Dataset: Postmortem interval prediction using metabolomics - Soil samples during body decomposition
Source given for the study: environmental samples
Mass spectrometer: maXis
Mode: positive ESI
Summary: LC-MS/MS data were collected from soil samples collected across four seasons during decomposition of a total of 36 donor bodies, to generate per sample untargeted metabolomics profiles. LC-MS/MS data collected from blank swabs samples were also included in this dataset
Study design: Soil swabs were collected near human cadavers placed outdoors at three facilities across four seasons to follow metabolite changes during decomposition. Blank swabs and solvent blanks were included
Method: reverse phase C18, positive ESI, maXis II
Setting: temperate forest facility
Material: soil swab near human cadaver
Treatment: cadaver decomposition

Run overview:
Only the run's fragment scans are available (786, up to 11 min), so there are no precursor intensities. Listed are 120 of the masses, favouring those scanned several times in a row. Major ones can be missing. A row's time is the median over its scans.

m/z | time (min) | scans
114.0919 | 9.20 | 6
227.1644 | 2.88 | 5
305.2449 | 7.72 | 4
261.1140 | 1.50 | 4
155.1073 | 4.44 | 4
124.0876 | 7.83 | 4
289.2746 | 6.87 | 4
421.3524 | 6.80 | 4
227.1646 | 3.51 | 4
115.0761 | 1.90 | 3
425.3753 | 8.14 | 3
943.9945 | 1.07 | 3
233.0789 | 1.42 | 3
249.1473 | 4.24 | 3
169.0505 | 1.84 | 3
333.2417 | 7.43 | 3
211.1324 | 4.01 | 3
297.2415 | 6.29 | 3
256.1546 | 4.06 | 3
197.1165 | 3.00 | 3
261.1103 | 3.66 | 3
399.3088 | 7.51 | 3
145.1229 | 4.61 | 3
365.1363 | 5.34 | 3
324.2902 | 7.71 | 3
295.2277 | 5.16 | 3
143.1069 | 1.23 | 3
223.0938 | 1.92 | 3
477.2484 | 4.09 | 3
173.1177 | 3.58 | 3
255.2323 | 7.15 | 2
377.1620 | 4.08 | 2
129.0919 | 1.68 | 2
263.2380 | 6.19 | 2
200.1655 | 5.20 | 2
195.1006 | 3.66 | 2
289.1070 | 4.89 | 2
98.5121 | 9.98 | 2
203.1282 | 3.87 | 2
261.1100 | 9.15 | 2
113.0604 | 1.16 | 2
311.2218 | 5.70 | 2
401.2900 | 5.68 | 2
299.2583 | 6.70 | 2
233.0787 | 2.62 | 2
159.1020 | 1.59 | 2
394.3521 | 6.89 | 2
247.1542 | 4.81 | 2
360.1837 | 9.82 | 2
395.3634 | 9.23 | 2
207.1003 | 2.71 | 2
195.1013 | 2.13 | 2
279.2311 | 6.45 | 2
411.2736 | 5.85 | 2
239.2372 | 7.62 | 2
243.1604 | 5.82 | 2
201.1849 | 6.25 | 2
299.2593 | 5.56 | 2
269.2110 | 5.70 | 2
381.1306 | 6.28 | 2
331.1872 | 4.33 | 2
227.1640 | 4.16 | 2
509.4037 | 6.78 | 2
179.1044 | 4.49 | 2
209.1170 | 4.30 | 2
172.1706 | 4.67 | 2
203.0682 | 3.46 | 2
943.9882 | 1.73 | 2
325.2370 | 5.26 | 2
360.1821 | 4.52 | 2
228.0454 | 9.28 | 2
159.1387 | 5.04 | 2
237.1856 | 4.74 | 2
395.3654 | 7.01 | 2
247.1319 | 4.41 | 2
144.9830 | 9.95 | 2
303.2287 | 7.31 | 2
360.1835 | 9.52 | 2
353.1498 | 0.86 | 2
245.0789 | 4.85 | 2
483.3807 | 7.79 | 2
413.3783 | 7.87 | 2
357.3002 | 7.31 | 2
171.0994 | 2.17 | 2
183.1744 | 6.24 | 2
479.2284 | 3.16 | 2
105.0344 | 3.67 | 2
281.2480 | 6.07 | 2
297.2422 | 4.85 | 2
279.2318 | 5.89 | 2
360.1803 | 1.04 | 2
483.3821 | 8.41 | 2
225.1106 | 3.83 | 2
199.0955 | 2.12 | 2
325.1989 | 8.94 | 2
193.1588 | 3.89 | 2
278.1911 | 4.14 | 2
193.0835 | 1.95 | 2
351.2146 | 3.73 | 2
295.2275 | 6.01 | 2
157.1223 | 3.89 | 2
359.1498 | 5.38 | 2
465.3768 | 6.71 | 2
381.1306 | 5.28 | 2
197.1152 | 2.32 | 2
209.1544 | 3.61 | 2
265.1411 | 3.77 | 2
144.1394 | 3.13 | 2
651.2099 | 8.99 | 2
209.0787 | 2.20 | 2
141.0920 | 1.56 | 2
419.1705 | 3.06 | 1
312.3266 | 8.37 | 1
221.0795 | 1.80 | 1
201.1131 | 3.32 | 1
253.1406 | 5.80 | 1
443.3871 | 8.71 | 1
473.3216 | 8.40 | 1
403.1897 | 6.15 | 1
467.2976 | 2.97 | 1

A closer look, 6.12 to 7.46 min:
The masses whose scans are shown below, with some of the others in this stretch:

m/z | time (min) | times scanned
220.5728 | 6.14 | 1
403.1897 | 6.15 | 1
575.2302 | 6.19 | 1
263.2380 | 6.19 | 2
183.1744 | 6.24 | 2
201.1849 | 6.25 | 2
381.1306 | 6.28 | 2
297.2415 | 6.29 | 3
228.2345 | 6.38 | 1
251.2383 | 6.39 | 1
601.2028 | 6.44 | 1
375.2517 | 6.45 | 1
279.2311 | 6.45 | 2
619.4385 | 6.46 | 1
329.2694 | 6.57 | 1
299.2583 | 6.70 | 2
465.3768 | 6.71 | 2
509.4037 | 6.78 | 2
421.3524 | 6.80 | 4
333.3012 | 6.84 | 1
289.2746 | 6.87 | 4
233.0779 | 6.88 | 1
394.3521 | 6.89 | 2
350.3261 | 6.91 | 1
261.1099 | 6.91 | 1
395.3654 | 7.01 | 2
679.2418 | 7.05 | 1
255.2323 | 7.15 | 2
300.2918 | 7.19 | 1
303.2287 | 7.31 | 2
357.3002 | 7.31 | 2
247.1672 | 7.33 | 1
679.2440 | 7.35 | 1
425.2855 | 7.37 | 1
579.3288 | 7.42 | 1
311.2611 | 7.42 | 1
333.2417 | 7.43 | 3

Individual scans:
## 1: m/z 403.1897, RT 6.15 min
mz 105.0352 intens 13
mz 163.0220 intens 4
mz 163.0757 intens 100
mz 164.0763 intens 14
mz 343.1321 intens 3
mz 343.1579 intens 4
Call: Ion formula probably C21H27N2O6+. This scan alone may not settle the call. Confidence 0.68.
Annotated peaks:
343.1579: C20H23O5+ loss of CH4N2O
163.0757: C10H11O2+
105.0352: C7H5O+

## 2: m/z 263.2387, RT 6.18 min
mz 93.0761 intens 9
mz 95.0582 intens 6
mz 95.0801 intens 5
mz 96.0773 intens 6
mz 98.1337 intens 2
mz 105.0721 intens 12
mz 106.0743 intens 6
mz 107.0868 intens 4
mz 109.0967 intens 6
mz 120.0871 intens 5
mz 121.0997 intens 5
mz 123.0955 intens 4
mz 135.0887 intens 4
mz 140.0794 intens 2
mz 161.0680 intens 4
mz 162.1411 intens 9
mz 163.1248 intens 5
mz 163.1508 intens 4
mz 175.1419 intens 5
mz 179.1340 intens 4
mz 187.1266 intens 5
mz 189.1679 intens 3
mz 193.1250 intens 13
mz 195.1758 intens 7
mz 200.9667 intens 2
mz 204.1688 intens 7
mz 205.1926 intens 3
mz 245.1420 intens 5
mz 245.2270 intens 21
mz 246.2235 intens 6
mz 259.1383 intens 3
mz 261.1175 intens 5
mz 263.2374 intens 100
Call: Ion formula probably C18H31O+. This scan alone may not settle the call.

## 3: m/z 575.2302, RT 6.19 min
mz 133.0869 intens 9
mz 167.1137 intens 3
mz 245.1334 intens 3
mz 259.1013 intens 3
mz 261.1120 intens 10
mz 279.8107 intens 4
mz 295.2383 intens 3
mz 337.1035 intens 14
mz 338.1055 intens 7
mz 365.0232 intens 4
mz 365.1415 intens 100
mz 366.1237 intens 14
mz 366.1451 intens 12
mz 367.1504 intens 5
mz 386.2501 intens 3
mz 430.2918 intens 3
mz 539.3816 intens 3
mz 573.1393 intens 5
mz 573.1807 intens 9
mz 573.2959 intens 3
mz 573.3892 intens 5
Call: Ion formula probably C31H36NaO9+. This scan alone may not settle the call. Confidence 0.72.
Annotated peaks:
365.1415: C22H21O5+

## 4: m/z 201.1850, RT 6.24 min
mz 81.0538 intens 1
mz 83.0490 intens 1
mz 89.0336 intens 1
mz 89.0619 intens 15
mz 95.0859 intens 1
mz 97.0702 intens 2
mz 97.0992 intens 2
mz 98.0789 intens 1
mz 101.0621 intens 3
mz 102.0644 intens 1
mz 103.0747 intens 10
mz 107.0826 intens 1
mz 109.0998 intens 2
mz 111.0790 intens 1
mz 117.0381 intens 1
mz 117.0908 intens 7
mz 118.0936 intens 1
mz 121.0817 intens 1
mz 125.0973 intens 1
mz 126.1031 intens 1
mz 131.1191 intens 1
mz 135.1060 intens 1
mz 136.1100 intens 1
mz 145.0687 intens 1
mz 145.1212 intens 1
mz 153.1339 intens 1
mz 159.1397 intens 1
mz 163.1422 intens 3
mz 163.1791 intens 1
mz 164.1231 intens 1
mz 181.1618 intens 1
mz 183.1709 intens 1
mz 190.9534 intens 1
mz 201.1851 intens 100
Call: The ion is C12H25O2+. This scan alone may not settle the call.

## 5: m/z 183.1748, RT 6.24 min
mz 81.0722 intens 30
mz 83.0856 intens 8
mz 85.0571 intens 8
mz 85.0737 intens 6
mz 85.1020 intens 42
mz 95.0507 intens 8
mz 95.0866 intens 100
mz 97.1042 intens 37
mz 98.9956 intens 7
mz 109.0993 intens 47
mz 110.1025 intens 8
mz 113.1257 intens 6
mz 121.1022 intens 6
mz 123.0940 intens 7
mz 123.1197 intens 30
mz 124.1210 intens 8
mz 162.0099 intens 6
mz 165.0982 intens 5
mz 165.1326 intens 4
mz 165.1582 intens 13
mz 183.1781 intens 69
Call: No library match. Candidate ion formulas, none certain: C12H23O+, score 0.48. Low-mass fragments fit 95.0866 C7H11+, 85.1020 C6H13+, 83.0856 C6H11+.

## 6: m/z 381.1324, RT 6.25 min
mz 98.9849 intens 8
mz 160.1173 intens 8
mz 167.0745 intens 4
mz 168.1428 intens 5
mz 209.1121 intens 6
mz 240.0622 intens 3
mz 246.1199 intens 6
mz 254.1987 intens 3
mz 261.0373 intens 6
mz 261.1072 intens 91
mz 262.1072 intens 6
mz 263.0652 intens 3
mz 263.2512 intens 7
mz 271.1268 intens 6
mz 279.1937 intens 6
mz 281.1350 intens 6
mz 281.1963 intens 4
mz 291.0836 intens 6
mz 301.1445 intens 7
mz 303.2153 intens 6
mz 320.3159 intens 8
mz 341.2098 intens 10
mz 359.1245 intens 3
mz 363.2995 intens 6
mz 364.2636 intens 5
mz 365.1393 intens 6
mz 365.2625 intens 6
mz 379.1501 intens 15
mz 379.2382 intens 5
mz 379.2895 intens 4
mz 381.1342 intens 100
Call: Ion formula probably C20H22NaO6+. This scan alone may not settle the call. Confidence 0.83.
Annotated peaks:
381.1342: C20H22NaO6+ precursor
301.1445: C18H21O4+ loss of C2HNaO2
261.1072: C13H18NaO4+ loss of C7H4O2

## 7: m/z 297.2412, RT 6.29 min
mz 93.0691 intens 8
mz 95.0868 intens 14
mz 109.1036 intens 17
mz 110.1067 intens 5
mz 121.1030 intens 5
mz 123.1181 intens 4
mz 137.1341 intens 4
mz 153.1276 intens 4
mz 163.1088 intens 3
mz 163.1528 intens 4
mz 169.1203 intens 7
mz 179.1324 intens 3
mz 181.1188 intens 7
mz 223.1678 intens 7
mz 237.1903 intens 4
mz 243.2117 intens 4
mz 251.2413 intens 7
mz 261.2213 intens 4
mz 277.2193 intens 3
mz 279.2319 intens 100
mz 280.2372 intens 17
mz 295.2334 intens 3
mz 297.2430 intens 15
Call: The ion is C18H33O3+. Confidence 1.00.
Annotated peaks:
297.2430: C18H33O3+ precursor
279.2319: C18H31O2+ loss of H2O
261.2213: C18H29O+ loss of 2 H2O
223.1678: C14H23O2+ loss of C4H10O
169.1203: C10H17O2+ loss of C8H16O
137.1341: C10H17+ loss of C8H16O3
123.1181: C9H15+ loss of C9H18O3
121.1030: C9H13+ loss of C9H20O3
95.0868: C7H11+
93.0691: C7H9+

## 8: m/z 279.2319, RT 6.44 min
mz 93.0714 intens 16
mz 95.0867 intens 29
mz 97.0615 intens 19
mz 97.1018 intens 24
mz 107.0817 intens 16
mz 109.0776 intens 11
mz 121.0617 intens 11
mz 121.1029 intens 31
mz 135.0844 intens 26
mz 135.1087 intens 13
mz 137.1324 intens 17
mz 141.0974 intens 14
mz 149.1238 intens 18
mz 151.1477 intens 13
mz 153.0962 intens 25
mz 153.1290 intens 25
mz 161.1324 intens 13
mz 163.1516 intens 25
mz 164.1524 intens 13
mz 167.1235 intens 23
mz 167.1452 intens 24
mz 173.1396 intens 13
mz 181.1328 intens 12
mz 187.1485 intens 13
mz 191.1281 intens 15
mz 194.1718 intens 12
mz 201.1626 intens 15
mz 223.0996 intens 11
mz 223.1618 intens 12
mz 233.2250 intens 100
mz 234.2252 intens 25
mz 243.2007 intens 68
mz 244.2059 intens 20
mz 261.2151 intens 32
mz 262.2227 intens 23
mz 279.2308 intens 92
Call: Ion formula probably C18H31O2+. Much of the strong signal is not assigned to this ion.

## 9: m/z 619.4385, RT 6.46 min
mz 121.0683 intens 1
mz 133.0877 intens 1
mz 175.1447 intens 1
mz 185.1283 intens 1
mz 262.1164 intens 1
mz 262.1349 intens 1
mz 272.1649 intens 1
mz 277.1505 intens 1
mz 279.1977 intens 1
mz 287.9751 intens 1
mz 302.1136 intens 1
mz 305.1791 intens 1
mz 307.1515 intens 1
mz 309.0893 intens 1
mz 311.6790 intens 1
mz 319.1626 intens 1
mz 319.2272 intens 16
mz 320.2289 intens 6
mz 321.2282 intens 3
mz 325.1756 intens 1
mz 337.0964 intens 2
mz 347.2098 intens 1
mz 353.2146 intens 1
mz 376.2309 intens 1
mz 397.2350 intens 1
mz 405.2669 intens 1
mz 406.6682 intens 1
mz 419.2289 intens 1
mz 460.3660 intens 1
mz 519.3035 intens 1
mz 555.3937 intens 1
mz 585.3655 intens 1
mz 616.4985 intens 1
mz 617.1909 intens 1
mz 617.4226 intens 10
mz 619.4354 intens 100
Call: Ion formula probably C31H64NaO10+. This ion alone may not settle the call. Confidence 0.62.
Annotated peaks:
619.4354: C31H64NaO10+ precursor
419.2289: C18H36NaO9+
353.2146: C16H33O8+
321.2282: C16H33O6+
279.1977: C17H27O3+
133.0877: C6H13O3+

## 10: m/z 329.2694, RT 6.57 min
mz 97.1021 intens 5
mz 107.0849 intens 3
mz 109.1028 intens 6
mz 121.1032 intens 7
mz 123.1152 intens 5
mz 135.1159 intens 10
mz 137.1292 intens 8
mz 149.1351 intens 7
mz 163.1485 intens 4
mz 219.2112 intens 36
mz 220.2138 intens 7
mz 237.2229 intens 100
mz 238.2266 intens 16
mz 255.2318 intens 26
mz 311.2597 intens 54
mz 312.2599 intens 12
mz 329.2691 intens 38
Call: Level 3: related to the [M+H]+ ion of Ceratodictyol, CCCCCCCCCCC(O)C=CCCCOCC(O)CO, with -H2 (-2.0157 Da). (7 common, 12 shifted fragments) Formula C19H36O4, [M+H]+. Likely change: two fewer hydrogens (one more ring or double bond). The formula is firmer than the structure.
Annotated peaks:
329.2691: C19H37O4+ precursor
311.2597: C19H35O3+ loss of H2O
255.2318: C16H31O2+ loss of C3H6O2
237.2229: C16H29O+ loss of C3H8O3
219.2112: C16H27+
163.1485: C12H19+
135.1159: C10H15+
123.1152: C9H15+
109.1028: C8H13+
107.0849: C8H11+
97.1021: C7H13+

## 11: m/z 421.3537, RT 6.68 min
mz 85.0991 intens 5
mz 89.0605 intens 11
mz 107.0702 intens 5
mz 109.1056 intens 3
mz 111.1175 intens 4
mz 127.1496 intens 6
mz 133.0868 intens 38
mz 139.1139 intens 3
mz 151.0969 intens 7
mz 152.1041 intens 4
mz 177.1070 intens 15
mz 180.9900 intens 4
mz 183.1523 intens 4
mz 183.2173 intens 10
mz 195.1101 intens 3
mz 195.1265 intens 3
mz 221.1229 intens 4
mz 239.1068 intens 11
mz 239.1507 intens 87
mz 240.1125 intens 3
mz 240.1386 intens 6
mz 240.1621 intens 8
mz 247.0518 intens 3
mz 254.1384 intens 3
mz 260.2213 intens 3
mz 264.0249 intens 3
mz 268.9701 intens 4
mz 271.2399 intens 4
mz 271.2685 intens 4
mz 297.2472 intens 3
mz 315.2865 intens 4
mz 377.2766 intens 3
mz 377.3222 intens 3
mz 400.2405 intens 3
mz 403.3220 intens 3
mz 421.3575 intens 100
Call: C23H49O6+; most likely C23H48O6 as [M+H]+. No structure assigned. Confidence 0.70. Likely class: Organooxygen compounds.
Annotated peaks:
315.2865: C19H39O3+ loss of C4H10O3
239.1507: C10H23O6+ loss of C13H26
151.0969: C6H15O4+
127.1496: C9H19+
111.1175: C8H15+
107.0702: C4H11O3+
Ranked candidates for C23H48O6 [M+H]+:
2-[2-[2-[2-(2-tridecoxyethoxy)ethoxy]ethoxy]ethoxy]ethanol, CCCCCCCCCCCCCOCCOCCOCCOCCOCCO, p=0.38
CCCCCCCCC(CCCC)OCCOCCOCCOCCOCCO, p=0.04
something else, p=0.58

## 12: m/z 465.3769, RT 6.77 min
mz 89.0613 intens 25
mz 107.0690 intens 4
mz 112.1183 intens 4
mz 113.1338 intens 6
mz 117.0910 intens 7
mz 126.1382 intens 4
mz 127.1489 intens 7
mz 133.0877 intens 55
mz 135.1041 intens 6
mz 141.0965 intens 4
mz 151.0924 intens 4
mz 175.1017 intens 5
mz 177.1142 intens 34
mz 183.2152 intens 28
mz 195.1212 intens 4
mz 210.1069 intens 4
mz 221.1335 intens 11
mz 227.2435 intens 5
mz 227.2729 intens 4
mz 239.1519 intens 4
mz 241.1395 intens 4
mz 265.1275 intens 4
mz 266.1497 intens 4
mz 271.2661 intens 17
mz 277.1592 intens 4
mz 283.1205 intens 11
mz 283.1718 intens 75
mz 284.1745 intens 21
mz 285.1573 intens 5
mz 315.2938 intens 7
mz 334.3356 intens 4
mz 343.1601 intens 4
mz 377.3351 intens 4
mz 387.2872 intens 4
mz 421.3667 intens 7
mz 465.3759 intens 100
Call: C25H53O7+; most likely C25H52O7 as [M+H]+. No structure assigned. This scan alone may not settle the call. Confidence 0.76.
Annotated peaks:
465.3759: C25H53O7+ precursor
283.1718: C12H27O7+ loss of C13H26
271.2661: C17H35O2+ loss of C8H18O5
227.2729: C16H35+
195.1212: C8H19O5+
127.1489: C9H19+
117.0910: C6H13O2+
113.1338: C8H17+
107.0690: C4H11O3+
Ranked candidates for C25H52O7 [M+H]+:
CCCCCCCCCCCCCOCCOCCOCCOCCOCCOCCO, p=0.27
CC(C)CCCCCCCCCCOCCOCCOCCOCCOCCOCCO, p=0.06
CCCCCCC(CCCCC)COCCOCCOCCOCCOCCOCCO, p=0.04
CCCCCCCCC(CCCC)OCCOCCOCCOCCOCCOCCO, p=0.04
CCCCCCCC(CCCCC)OCCOCCOCCOCCOCCOCCO, p=0.03
something else, p=0.56

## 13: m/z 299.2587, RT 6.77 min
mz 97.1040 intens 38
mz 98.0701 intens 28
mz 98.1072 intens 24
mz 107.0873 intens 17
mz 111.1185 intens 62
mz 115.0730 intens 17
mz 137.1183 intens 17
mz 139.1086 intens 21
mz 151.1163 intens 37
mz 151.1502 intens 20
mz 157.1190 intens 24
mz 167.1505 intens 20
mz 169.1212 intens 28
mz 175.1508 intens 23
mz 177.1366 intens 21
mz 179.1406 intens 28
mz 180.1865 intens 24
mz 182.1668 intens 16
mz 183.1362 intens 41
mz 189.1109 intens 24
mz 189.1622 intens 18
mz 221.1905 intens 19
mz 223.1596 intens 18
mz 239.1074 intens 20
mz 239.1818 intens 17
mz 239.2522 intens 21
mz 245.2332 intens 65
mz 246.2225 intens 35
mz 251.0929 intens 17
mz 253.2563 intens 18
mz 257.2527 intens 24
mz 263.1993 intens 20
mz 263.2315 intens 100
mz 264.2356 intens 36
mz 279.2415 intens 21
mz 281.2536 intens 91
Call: Ion formula probably C18H35O3+. Much of the strong signal is not assigned to this ion.

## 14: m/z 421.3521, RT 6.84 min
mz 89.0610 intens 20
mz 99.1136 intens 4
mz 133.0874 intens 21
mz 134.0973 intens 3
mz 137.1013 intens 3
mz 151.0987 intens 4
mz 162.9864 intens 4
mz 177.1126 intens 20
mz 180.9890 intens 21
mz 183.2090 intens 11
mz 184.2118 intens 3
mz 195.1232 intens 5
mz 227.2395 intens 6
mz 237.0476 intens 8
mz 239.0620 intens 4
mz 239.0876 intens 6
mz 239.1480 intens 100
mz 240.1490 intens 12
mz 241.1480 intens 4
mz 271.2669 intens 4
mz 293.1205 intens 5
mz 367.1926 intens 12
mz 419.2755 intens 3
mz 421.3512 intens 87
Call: Ion formula probably C23H49O6+. Confidence 0.58.
Annotated peaks:
421.3512: C23H49O6+ precursor
239.1480: C10H23O6+ loss of C13H26
227.2395: C15H31O+ loss of C8H18O5
195.1232: C8H19O5+
183.2090: C13H27+
Ranked candidates for C23H48O6 [M+H]+:
2-[2-[2-[2-(2-tridecoxyethoxy)ethoxy]ethoxy]ethoxy]ethanol, CCCCCCCCCCCCCOCCOCCOCCOCCOCCO, p=0.10
CCCCCCCC(CCCCC)OCCOCCOCCOCCOCCO, p=0.03
CC(C)CCCCCCCCCCOCCOCCOCCOCCOCCO, p=0.03
something else, p=0.84

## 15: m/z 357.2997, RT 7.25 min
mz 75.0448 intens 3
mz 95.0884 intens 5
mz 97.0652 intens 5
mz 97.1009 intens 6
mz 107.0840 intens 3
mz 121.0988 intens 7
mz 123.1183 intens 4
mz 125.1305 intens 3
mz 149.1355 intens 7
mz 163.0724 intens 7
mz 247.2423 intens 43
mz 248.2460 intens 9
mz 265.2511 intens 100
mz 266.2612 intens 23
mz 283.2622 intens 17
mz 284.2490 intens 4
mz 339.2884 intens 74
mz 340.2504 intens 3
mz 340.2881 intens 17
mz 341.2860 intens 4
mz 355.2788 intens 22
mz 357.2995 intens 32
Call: Tentative: MG 18:1 (C21H40O4, [M+H]+). Belongs to monoacylglycerol.
Annotated peaks:
357.2995: C21H41O4+ precursor
339.2884: C21H39O3+ loss of H2O
283.2622: C18H35O2+ loss of C3H6O2
265.2511: C18H33O+ loss of C3H8O3
247.2423: C18H31+
125.1305: C9H17+
123.1183: C9H15+
107.0840: C8H11+
97.1009: C7H13+
97.0652: C6H9O+
75.0448: C3H7O2+

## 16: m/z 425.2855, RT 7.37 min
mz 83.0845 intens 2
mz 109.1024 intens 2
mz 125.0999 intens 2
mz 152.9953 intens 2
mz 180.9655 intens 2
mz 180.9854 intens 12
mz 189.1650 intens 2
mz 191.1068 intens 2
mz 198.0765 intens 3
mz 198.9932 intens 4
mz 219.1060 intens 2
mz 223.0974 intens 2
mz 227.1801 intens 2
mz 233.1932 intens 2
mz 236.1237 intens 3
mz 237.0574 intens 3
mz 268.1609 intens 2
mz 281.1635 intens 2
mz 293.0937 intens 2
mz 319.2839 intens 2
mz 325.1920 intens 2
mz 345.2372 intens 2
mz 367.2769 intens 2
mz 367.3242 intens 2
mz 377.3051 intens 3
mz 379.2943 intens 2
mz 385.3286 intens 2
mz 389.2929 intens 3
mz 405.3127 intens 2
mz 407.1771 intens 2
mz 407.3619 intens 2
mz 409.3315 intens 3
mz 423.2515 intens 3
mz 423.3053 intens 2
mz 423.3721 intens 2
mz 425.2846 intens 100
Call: Ion formula probably C22H42NaO6+. This ion alone may not settle the call.

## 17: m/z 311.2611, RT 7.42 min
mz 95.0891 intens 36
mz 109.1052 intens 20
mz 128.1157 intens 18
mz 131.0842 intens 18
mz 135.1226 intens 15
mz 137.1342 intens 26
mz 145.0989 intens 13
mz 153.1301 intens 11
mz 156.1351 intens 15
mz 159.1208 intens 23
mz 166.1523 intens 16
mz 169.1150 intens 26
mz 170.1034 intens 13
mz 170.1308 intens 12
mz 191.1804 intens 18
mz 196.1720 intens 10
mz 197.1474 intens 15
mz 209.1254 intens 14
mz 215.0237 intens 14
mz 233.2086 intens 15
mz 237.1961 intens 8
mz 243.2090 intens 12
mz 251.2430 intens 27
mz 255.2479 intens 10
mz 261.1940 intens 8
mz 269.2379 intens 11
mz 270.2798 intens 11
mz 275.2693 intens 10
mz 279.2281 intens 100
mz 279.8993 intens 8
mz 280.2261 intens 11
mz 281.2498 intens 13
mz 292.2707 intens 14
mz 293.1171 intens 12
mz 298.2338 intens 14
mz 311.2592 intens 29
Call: Ion formula probably C19H35O3+. This scan alone may not settle the call. Much of the strong signal is not assigned to this ion.

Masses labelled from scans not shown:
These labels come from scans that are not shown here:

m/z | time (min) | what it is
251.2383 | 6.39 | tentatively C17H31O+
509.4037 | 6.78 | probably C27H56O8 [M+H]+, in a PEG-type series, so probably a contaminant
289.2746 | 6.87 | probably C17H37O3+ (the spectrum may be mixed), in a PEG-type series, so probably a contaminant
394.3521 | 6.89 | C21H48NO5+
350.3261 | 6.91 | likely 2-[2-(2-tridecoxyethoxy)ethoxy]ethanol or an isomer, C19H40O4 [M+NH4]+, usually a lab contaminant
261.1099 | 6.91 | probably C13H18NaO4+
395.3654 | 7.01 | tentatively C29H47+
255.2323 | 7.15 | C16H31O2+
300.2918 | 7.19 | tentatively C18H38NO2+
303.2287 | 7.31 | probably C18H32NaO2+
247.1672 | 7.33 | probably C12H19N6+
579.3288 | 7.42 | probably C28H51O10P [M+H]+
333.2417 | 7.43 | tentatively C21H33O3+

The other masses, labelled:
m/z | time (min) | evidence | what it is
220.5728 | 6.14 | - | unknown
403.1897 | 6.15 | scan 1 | tentatively C21H27N2O6+
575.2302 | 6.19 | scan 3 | tentatively C31H36NaO9+
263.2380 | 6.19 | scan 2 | tentatively C18H31O+
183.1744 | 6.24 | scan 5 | unknown
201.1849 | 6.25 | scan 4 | probably C12H25O2+
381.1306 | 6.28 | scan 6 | tentatively C20H22NaO6+
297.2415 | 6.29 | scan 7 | C18H33O3+
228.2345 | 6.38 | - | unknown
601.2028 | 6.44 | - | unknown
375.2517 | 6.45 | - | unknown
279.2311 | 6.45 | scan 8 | tentatively C18H31O2+ (the spectrum may be mixed)
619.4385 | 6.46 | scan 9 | tentatively C31H64NaO10+
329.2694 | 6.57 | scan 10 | probably C19H36O4 [M+H]+
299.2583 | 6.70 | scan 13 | tentatively C18H35O3+ (the spectrum may be mixed)
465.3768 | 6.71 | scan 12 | probably C25H52O7 [M+H]+, in a PEG-type series, so probably a contaminant
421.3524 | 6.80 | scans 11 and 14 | probably C23H48O6 [M+H]+, in a PEG-type series, so probably a contaminant
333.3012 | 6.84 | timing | probably [M+H]+ of the molecule that gives 350.3261 (likely 2-[2-(2-tridecoxyethoxy)ethoxy]ethanol or an isomer), usually a lab contaminant
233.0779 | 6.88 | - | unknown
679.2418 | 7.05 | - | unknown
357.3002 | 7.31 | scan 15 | tentatively MG 18:1 or an isomer, C21H40O4 [M+H]+
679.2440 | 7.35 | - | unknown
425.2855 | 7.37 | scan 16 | tentatively C22H42NaO6+
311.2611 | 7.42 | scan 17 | tentatively C19H35O3+ (the spectrum may be mixed)

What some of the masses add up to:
- At 6.91 min, 2 masses probably come from one molecule, likely 2-[2-(2-tridecoxyethoxy)ethoxy]ethanol or an isomer (C19H40O4), usually a lab contaminant: 350.3261 [M+NH4]+ and 333.3012 [M+H]+.